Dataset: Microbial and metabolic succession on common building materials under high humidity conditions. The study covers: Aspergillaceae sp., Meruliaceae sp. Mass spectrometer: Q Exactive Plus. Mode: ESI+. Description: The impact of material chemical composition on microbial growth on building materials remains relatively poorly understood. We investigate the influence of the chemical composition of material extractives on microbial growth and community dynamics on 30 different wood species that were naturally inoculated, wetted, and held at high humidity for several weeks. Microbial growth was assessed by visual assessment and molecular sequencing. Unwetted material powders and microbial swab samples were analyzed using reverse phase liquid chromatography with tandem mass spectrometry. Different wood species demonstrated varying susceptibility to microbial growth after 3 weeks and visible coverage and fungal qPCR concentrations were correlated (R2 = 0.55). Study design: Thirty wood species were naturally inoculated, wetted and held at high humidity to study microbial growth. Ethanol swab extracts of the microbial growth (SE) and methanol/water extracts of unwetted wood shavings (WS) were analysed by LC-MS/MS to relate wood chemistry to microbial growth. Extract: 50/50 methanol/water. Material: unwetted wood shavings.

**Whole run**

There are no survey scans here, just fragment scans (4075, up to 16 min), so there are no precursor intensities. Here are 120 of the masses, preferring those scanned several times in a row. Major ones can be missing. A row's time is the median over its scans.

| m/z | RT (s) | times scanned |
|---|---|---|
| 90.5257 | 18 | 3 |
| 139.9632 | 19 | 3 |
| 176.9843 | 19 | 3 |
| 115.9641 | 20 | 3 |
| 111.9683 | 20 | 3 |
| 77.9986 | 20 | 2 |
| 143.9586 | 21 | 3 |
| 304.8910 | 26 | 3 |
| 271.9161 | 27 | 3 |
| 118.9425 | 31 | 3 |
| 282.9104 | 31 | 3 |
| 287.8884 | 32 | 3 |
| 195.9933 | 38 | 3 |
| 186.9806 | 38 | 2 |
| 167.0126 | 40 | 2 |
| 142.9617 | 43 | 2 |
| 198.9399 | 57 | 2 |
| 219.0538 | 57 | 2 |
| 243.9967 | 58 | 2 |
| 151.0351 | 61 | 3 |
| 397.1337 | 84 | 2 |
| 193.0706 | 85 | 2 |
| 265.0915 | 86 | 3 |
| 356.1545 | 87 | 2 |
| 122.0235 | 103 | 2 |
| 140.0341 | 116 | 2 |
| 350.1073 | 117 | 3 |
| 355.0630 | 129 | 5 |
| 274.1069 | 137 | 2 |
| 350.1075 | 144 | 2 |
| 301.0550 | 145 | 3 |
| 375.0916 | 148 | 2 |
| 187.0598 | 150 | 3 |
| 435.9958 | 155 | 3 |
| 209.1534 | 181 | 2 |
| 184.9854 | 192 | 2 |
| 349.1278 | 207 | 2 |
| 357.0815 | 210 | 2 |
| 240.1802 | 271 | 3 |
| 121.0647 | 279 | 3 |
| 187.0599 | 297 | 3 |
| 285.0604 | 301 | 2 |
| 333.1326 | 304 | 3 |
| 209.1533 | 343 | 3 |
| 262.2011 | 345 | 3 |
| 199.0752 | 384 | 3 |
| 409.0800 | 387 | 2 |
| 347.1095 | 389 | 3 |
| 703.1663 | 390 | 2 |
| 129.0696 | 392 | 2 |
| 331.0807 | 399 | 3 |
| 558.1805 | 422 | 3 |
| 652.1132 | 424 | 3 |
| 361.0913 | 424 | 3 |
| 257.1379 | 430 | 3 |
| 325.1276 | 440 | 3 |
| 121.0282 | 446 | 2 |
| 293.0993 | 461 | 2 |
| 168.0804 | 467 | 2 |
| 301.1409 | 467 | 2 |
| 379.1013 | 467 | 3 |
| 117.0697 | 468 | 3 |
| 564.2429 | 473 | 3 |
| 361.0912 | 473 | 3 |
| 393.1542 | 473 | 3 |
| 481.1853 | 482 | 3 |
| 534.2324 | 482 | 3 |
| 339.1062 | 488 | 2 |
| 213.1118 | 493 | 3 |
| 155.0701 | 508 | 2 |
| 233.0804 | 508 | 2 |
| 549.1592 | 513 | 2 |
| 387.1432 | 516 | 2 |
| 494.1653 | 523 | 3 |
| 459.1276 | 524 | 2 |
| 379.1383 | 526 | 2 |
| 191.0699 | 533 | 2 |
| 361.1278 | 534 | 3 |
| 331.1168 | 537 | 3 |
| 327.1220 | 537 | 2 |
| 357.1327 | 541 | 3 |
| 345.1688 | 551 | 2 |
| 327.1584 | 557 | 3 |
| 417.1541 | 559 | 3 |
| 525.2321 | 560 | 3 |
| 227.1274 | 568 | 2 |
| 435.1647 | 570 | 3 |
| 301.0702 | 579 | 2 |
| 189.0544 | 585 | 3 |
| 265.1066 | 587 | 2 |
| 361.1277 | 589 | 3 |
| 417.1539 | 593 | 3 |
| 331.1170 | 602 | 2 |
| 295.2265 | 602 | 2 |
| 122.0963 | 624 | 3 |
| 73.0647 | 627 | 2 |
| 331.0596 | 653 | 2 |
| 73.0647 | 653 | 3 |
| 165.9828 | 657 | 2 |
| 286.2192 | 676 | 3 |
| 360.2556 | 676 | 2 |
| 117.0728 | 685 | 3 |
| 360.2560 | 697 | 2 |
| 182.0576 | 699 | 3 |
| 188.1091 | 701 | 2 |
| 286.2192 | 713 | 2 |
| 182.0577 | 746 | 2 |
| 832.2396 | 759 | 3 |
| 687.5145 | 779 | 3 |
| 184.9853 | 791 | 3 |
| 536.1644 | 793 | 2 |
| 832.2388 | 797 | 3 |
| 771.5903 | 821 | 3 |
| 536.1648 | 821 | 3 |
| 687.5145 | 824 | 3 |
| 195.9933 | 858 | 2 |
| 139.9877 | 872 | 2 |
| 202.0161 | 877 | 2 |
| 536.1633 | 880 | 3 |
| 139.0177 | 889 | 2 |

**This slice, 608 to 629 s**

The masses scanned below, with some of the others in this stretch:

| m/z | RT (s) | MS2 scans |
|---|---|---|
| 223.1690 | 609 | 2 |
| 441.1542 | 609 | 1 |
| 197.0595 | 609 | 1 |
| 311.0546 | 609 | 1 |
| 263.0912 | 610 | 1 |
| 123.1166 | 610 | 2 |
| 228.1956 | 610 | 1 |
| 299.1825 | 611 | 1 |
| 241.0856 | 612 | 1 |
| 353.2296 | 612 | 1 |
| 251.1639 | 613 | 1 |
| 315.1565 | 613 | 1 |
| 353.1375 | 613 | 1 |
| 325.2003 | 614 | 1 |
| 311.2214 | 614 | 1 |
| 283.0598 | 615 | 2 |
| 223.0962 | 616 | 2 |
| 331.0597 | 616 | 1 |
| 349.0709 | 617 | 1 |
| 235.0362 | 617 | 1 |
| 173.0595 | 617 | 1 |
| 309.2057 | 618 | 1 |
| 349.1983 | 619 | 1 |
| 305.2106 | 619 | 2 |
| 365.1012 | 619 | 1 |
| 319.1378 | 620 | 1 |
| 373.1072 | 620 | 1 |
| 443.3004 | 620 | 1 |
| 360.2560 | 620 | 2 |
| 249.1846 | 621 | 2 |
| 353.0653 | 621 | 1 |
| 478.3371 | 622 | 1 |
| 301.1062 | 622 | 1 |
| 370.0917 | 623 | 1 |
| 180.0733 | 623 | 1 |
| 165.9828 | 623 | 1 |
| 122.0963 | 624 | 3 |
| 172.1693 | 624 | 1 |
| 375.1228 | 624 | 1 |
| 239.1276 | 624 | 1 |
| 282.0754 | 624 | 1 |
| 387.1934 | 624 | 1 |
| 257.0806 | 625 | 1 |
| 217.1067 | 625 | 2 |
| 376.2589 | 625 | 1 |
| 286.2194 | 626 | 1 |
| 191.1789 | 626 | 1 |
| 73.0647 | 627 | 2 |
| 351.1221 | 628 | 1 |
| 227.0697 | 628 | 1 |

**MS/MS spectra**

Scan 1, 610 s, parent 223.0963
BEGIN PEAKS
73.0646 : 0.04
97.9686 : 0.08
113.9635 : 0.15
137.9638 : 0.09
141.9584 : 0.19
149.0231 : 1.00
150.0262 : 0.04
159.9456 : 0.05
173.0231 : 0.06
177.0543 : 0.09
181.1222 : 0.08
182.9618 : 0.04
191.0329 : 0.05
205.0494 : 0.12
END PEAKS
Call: [M+H]+ of C12H14O4; best candidate, uncertain: Diethyl phthalate, CCOC(=O)c1ccccc1C(=O)OCC. (p = 0.61). Likely class: Benzene and substituted derivatives.
Structure candidates for C12H14O4 [M+H]+, most likely first:
- Diethyl phthalate, CCOC(=O)c1ccccc1C(=O)OCC, p=0.61
- other, p=0.39
Peak assignments:
- 73.0646 C4H9O+
- 149.0231 C8H5O3+
- 177.0543 C10H9O3+

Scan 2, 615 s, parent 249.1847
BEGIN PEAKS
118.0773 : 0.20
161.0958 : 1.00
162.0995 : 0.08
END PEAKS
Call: The ion is C16H25O2+. Possibly formed in the source. (p = 0.98).
Peak assignments:
- 118.0773 C9H10+•
- 161.0958 C11H13O+

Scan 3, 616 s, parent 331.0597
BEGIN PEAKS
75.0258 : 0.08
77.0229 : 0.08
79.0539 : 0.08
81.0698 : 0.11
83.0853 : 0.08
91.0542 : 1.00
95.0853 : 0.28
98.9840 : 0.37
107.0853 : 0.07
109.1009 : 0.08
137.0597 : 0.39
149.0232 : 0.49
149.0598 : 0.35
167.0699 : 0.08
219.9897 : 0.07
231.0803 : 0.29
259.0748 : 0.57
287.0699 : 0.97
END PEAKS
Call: Precursor loses CO2 to 287.0699. Tentative formulas, best first: C20H11O5+ 0.79. If C20H11O5+: peaks explained: 287.0699 C19H11O3+, 259.0748 C18H11O2+, 231.0803 C17H11O+, 149.0232 C8H5O3+. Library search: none.

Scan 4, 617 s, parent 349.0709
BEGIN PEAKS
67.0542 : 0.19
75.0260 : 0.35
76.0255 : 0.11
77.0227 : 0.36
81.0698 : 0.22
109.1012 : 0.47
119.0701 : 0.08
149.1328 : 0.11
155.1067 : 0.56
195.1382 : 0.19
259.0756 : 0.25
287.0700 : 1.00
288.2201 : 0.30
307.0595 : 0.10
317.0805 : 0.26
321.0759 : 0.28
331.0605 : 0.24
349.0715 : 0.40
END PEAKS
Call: Best ion formula, uncertain: C20H13O6+.

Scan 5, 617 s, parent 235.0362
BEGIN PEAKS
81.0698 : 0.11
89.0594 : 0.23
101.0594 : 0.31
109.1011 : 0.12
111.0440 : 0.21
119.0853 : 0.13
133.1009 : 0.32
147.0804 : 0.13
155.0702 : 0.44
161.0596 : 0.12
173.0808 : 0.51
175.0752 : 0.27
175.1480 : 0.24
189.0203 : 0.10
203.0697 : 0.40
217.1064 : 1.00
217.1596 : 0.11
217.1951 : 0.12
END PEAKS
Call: Best ion formula, uncertain: C13H8NaO3+. This ion alone may not settle the call. Much of the strong signal is not assigned to this ion.

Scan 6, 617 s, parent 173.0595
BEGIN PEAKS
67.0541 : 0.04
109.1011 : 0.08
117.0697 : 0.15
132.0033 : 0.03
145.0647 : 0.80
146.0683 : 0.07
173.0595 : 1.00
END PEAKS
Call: The ion is C11H9O2+. (p = 0.99).
Peak assignments:
- 117.0697 C9H9+
- 145.0647 C10H9O+
- 173.0595 precursor

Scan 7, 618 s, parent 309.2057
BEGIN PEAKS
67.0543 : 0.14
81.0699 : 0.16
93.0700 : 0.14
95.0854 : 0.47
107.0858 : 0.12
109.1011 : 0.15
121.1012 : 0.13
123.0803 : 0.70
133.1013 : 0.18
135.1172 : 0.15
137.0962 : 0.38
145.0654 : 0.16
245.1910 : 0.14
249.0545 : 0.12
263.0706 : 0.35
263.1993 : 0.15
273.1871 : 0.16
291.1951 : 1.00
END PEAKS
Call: The ion is C18H29O4+. (p = 0.99).
Peak assignments:
- 67.0543 C5H7+
- 81.0699 C6H9+
- 93.0700 C7H9+
- 95.0854 C7H11+
- 107.0858 C8H11+
- 109.1011 C8H13+
- 121.1012 C9H13+
- 123.0803 C8H11O+
- 133.1013 C10H13+
- 135.1172 C10H15+
- 137.0962 C9H13O+
- 145.0654 C10H9O+
- 263.1993 C17H27O2+
- 291.1951 C18H27O3+

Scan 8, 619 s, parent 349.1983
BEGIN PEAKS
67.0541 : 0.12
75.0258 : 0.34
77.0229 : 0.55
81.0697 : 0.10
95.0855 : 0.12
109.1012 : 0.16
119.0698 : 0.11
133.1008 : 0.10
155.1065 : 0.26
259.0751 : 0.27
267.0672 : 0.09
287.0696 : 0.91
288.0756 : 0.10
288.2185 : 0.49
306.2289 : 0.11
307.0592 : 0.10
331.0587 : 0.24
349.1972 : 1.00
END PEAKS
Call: Best ion formula, uncertain: C18H30NaO5+. This spectrum alone may not be enough to confirm it.

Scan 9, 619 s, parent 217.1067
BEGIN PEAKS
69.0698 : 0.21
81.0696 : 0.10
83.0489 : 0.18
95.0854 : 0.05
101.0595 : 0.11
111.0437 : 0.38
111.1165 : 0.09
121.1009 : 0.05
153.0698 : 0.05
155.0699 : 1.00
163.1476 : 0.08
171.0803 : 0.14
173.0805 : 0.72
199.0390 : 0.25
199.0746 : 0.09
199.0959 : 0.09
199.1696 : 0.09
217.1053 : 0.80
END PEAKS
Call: The ion is C10H17O5+. (p = 0.93).
Peak assignments:
- 69.0698 C5H9+
- 81.0696 C6H9+
- 83.0489 C5H7O+
- 95.0854 C7H11+
- 101.0595 C5H9O2+
- 111.0437 C6H7O2+
- 111.1165 C8H15+
- 121.1009 C9H13+
- 155.0699 C8H11O3+
- 173.0805 C8H13O4+
- 199.0959 C10H15O4+
- 217.1053 precursor

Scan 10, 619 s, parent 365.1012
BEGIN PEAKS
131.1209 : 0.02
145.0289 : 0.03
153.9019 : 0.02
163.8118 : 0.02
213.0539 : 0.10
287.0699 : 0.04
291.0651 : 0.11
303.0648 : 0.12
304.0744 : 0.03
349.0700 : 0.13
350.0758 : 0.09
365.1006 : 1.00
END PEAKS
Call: Tentative formulas, best first: C21H17O6+ 0.65. The first would be C21H16O6 as [M+H]+. If C21H17O6+: fragments: 349.0700 C20H13O6+, 303.0648 C19H11O4+, 291.0651 C18H11O4+, 287.0699 C19H11O3+, 213.0539 C13H9O3+, 145.0289 C9H5O2+. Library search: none.

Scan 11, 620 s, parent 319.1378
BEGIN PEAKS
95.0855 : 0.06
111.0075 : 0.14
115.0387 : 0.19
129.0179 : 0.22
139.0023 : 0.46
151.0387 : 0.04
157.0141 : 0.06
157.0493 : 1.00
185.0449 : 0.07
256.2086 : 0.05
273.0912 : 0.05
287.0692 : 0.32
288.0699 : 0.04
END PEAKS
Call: [M+H]+ of C14H22O8; a weak lead is Acetyltriethyl citrate, CCOC(=O)CC(CC(=O)OCC)(OC(C)=O)C(=O)OCC or something close to it. (p = 0.60).
Structure candidates for C14H22O8 [M+H]+, most likely first:
- Acetyltriethyl citrate, CCOC(=O)CC(CC(=O)OCC)(OC(C)=O)C(=O)OCC, p=0.36
- other, p=0.64
Peak assignments:
- 95.0855 C7H11+
- 111.0075 C5H3O3+
- 115.0387 C5H7O3+
- 129.0179 C5H5O4+
- 151.0387 C8H7O3+
- 157.0493 C7H9O4+
- 185.0449 C8H9O5+

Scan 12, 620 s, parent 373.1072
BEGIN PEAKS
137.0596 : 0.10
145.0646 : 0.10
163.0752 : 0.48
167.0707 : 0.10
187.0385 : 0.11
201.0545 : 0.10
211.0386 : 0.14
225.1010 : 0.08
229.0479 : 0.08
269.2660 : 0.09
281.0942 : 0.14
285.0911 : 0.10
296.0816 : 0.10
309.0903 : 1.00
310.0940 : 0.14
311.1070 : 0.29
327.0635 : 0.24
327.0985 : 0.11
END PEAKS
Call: Best ion formula, uncertain: C23H17O5+. (p = 0.53).
Peak assignments:
- 137.0596 C8H9O2+
- 145.0646 C10H9O+
- 187.0385 C11H7O3+
- 201.0545 C12H9O3+
- 211.0386 C13H7O3+
- 285.0911 C20H13O2+
- 309.0903 C22H13O2+
- 311.1070 C22H15O2+

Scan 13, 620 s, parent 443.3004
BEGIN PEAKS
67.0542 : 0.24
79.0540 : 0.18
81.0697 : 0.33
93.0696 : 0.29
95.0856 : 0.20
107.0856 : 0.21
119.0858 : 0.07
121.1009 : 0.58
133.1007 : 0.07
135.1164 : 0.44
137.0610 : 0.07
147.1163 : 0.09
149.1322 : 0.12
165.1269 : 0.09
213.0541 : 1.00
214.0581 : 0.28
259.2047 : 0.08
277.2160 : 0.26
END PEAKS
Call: Fragments with one fitting formula: 165.1269 C11H17O+, 149.1322 C11H17+, 147.1163 C11H15+, 135.1164 C10H15+, 133.1007 C10H13+, 121.1009 C9H13+, 119.0858 C9H11+, 107.0856 C8H11+, 95.0856 C7H11+, 93.0696 C7H9+, 81.0697 C6H9+, 79.0540 C6H7+, 67.0542 C5H7+. Formula: undetermined. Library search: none.

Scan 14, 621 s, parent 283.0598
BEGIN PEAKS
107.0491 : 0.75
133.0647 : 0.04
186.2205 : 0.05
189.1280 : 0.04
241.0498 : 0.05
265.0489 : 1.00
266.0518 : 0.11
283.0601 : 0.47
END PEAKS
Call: Likely formula C16H10O5 ([M+H]+, ion C16H11O5+). (p = 0.92).
Peak assignments:
- 241.0498 C14H9O4+
- 265.0489 C16H9O4+
- 283.0601 precursor

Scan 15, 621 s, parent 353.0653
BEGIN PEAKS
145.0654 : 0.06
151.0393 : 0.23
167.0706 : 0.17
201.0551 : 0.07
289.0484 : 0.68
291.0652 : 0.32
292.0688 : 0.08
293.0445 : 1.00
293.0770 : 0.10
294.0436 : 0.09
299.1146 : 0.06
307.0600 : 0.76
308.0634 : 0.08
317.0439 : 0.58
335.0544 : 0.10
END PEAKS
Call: Likely formula C19H12O7 ([M+H]+, ion C19H13O7+). (p = 0.71).
Peak assignments:
- 151.0393 C8H7O3+
- 201.0551 C12H9O3+
- 291.0652 C18H11O4+
- 293.0445 C17H9O5+
- 307.0600 C18H11O5+
- 335.0544 C19H11O6+

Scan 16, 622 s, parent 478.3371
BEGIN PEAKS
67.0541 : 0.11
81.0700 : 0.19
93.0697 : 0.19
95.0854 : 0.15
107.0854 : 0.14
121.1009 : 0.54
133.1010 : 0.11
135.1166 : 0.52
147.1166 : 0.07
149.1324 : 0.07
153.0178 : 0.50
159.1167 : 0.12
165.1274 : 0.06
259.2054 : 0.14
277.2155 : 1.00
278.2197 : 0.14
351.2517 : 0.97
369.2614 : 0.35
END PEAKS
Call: Likely formula C24H44O8 ([M+NH4]+, ion C24H48NO8+). (p = 0.96).
Structure candidates for C24H44O8 [M+NH4]+, most likely first:
- O=C(CCCCCCCC=CCCCCCCCC(=O)OCC(O)CO)OCC(O)CO (in silico), p=0.08
- bis(1,3-dihydroxypropan-2-yl) (Z)-octadec-9-enedioate, O=C(CCCCCCCC=CCCCCCCCC(=O)OC(CO)CO)OC(CO)CO, p=0.07
- other, p=0.85
Peak assignments:
- 67.0541 C5H7+
- 81.0700 C6H9+
- 93.0697 C7H9+
- 95.0854 C7H11+
- 107.0854 C8H11+
- 121.1009 C9H13+
- 133.1010 C10H13+
- 135.1166 C10H15+
- 147.1166 C11H15+
- 149.1324 C11H17+
- 153.0178 C7H5O4+
- 159.1167 C12H15+
- 165.1274 C11H17O+
- 259.2054 C18H27O+
- 351.2517 C21H35O4+

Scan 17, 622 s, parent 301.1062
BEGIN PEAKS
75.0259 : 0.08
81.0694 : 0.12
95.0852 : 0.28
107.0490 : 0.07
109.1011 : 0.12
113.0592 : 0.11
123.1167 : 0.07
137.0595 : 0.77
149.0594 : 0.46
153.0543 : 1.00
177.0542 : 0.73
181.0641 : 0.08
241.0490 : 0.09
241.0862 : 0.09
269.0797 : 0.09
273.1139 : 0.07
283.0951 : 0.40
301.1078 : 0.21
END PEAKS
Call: Likely formula C17H16O5 ([M+H]+, ion C17H17O5+). (p = 0.96).
Structure candidates for C17H16O5 [M+H]+, most likely first:
- Variabilin, COc1ccc2c(c1)OCC1(O)c3ccc(OC)cc3OC21, p=0.19
- other, p=0.81
Peak assignments:
- 81.0694 C6H9+
- 95.0852 C7H11+
- 107.0490 C7H7O+
- 113.0592 C6H9O2+
- 137.0595 C8H9O2+
- 149.0594 C9H9O2+
- 153.0543 C8H9O3+
- 177.0542 C10H9O3+
- 181.0641 C13H9O+
- 241.0490 C14H9O4+
- 241.0862 C15H13O3+
- 269.0797 C16H13O4+
- 301.1078 precursor

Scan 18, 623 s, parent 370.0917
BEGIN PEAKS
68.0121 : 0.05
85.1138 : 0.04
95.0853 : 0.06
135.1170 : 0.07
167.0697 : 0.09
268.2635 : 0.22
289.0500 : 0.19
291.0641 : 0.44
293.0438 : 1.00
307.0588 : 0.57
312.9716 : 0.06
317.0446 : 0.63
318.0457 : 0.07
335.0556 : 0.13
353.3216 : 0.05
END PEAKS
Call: Appears at about the same time as scan 15, and the two masses fit one molecule, C19H12O7, as [M+H]+ there and [M+NH4]+ here. So this ion is probably C19H16NO7+.
Peak assignments:
- 68.0121 C3H2NO+
- 167.0697 C9H11O3+
- 291.0641 C18H11O4+
- 293.0438 C17H9O5+
- 307.0588 C18H11O5+
- 335.0556 C19H11O6+

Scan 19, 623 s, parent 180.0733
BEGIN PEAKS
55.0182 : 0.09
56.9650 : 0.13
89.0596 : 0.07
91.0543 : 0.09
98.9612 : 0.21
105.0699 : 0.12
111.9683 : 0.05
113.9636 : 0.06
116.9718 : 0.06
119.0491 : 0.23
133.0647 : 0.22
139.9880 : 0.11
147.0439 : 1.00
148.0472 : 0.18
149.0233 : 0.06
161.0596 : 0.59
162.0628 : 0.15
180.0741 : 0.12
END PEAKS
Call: [M+H]+ of C10H10O3; probably Coniferyl aldehyde, COc1cc(C=CC=O)ccc1O or a near isomer. The selected precursor is its M+1 isotope peak. (p = 0.79)

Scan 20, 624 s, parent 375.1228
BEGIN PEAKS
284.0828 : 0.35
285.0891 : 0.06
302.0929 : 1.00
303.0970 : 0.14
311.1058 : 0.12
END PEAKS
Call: Best ion formula, uncertain: C23H19O5+. (p = 0.55).
Peak assignments:
- 284.0828 C20H12O2+•
- 302.0929 C20H14O3+•
- 311.1058 C22H15O2+

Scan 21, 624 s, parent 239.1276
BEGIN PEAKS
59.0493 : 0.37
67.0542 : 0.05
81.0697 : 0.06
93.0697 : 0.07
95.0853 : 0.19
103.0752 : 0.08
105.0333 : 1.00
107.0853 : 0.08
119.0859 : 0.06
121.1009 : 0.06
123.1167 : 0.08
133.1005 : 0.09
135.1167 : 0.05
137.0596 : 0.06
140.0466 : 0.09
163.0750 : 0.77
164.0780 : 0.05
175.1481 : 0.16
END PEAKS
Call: Likely formula C13H18O4 ([M+H]+, ion C13H19O4+). (p = 0.94).
Structure candidates for C13H18O4 [M+H]+, most likely first:
- 2-[2-(2-methoxyethoxy)ethoxy]-1-phenylethanone, COCCOCCOCC(=O)c1ccccc1, p=0.14
- 1-(2-hydroxypropoxy)propan-2-yl benzoate, CC(O)COCC(C)OC(=O)c1ccccc1, p=0.09
- other, p=0.77
Peak assignments:
- 59.0493 C3H7O+
- 67.0542 C5H7+
- 81.0697 C6H9+
- 93.0697 C7H9+
- 95.0853 C7H11+
- 103.0752 C5H11O2+
- 105.0333 C7H5O+
- 107.0853 C8H11+
- 119.0859 C9H11+
- 121.1009 C9H13+
- 123.1167 C9H15+
- 133.1005 C10H13+
- 135.1167 C10H15+
- 137.0596 C8H9O2+
- 163.0750 C10H11O2+

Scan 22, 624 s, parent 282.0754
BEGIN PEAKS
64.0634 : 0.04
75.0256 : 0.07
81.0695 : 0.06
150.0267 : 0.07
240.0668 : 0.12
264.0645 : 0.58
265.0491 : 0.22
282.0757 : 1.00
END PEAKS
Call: Precursor loses NH3 to 265.0491, H2O to 264.0645. Fragments with one fitting formula: 81.0695 C6H9+. Tentative formulas, best first: C16H12NO4+ 0.49; C8H16N3O6S+ 0.38. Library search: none.

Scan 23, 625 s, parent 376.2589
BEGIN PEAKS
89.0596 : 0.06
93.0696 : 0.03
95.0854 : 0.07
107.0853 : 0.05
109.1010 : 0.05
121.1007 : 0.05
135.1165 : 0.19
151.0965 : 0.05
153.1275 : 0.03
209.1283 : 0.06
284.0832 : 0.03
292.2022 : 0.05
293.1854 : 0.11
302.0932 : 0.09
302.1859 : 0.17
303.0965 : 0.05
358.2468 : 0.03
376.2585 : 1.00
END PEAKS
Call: Likely formula C21H33N3O3 ([M+H]+, ion C21H34N3O3+). (p = 0.95).
Structure candidates for C21H33N3O3 [M+H]+, most likely first:
- CC(C)(C)C(=O)Nc1cc(NC(=O)C(C)(C)C)cc(NC(=O)C(C)(C)C)c1, p=0.39
- N-[3,5-bis(2-methylbutanoylamino)phenyl]-2-methylbutanamide, CCC(C)C(=O)Nc1cc(NC(=O)C(C)CC)cc(NC(=O)C(C)CC)c1, p=0.05
- other, p=0.56
Peak assignments:
- 93.0696 C7H9+
- 95.0854 C7H11+
- 107.0853 C8H11+
- 109.1010 C8H13+
- 121.1007 C9H13+
- 135.1165 C10H15+
- 153.1275 C10H17O+
- 209.1283 C11H17N2O2+
- 292.2022 C16H26N3O2+
- 293.1854 C16H25N2O3+
- 302.1859 C17H24N3O2+
- 376.2585 precursor

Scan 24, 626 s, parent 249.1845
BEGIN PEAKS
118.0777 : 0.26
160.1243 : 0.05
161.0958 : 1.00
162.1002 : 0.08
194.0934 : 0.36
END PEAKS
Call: The ion is C16H25O2+. Possibly formed in the source. (p = 0.98).
Peak assignments:
- 118.0777 C9H10+•
- 161.0958 C11H13O+

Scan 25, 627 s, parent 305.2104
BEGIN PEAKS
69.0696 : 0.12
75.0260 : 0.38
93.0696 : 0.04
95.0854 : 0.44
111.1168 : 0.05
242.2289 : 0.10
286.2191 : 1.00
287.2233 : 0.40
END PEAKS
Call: Fragments with one fitting formula: 111.1168 C8H15+, 95.0854 C7H11+, 69.0696 C5H9+. Formula: undetermined. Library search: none.

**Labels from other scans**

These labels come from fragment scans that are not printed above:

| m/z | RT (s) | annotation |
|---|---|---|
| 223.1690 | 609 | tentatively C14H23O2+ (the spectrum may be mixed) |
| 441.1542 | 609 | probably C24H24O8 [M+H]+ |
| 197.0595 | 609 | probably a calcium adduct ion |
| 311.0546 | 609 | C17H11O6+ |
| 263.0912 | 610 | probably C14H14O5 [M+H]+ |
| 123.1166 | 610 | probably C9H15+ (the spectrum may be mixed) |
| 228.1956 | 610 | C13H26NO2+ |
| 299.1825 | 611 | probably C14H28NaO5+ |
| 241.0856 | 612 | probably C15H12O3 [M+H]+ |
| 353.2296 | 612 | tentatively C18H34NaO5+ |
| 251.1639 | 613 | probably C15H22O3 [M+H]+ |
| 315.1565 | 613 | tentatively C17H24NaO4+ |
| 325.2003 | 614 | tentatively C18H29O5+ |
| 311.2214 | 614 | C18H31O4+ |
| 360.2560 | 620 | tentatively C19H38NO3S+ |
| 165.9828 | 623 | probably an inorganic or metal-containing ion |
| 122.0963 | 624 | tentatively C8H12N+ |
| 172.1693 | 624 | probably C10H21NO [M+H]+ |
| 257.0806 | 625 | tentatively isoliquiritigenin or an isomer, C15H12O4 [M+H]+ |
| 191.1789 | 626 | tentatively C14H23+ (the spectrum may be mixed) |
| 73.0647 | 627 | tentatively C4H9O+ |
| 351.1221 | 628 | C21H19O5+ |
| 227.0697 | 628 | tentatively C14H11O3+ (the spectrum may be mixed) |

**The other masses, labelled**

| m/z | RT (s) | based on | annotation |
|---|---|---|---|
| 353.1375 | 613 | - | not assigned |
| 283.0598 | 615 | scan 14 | probably C16H10O5 [M+H]+ |
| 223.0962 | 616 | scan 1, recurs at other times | tentatively Diethyl phthalate, C12H14O4 [M+H]+, usually a lab contaminant (perhaps background, or a peak's tail) |
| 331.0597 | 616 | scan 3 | not assigned |
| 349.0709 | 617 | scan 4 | tentatively C20H13O6+ |
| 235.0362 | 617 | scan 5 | tentatively C13H8NaO3+ (the spectrum may be mixed) |
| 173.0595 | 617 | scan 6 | C11H9O2+ |
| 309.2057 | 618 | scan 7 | C18H29O4+ |
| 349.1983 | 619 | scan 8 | tentatively C18H30NaO5+ |
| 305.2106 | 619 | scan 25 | not assigned |
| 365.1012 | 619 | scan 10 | not assigned |
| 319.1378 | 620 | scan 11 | tentatively Acetyltriethyl citrate or an isomer, C14H22O8 [M+H]+, usually a lab contaminant |
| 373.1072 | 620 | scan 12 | tentatively C23H17O5+ |
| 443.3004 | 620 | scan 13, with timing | probably [M+H-H2O]+ of the molecule that gives 478.3371 (C24H44O8) |
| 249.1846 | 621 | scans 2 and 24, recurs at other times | C16H25O2+ (perhaps background, or a peak's tail) |
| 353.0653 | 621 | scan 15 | probably C19H12O7 [M+H]+ |
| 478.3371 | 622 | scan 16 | probably C24H44O8 [M+NH4]+ |
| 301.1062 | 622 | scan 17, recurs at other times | probably C17H16O5 [M+H]+ (perhaps background, or a peak's tail) |
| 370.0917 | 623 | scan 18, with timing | probably [M+NH4]+ of the molecule that gives 353.0653 (C19H12O7) |
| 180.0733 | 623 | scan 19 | perhaps an isotope peak of C10H11O3+ |
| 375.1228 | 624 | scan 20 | tentatively C23H19O5+ |
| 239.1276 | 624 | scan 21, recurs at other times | probably C13H18O4 [M+H]+ (perhaps background, or a peak's tail) |
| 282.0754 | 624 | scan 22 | not assigned |
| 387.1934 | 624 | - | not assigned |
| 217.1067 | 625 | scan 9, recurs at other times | C10H17O5+ (perhaps background, or a peak's tail) |
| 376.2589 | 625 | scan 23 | probably C21H33N3O3 [M+H]+ |
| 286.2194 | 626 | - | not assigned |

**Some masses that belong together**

- At 621 s, 2 masses probably come from one molecule, C19H12O7: 353.0653 [M+H]+ and 370.0917 [M+NH4]+.
- At 622 s, 2 masses probably come from one molecule, C24H44O8: 478.3371 [M+NH4]+ and 443.3004 [M+H-H2O]+.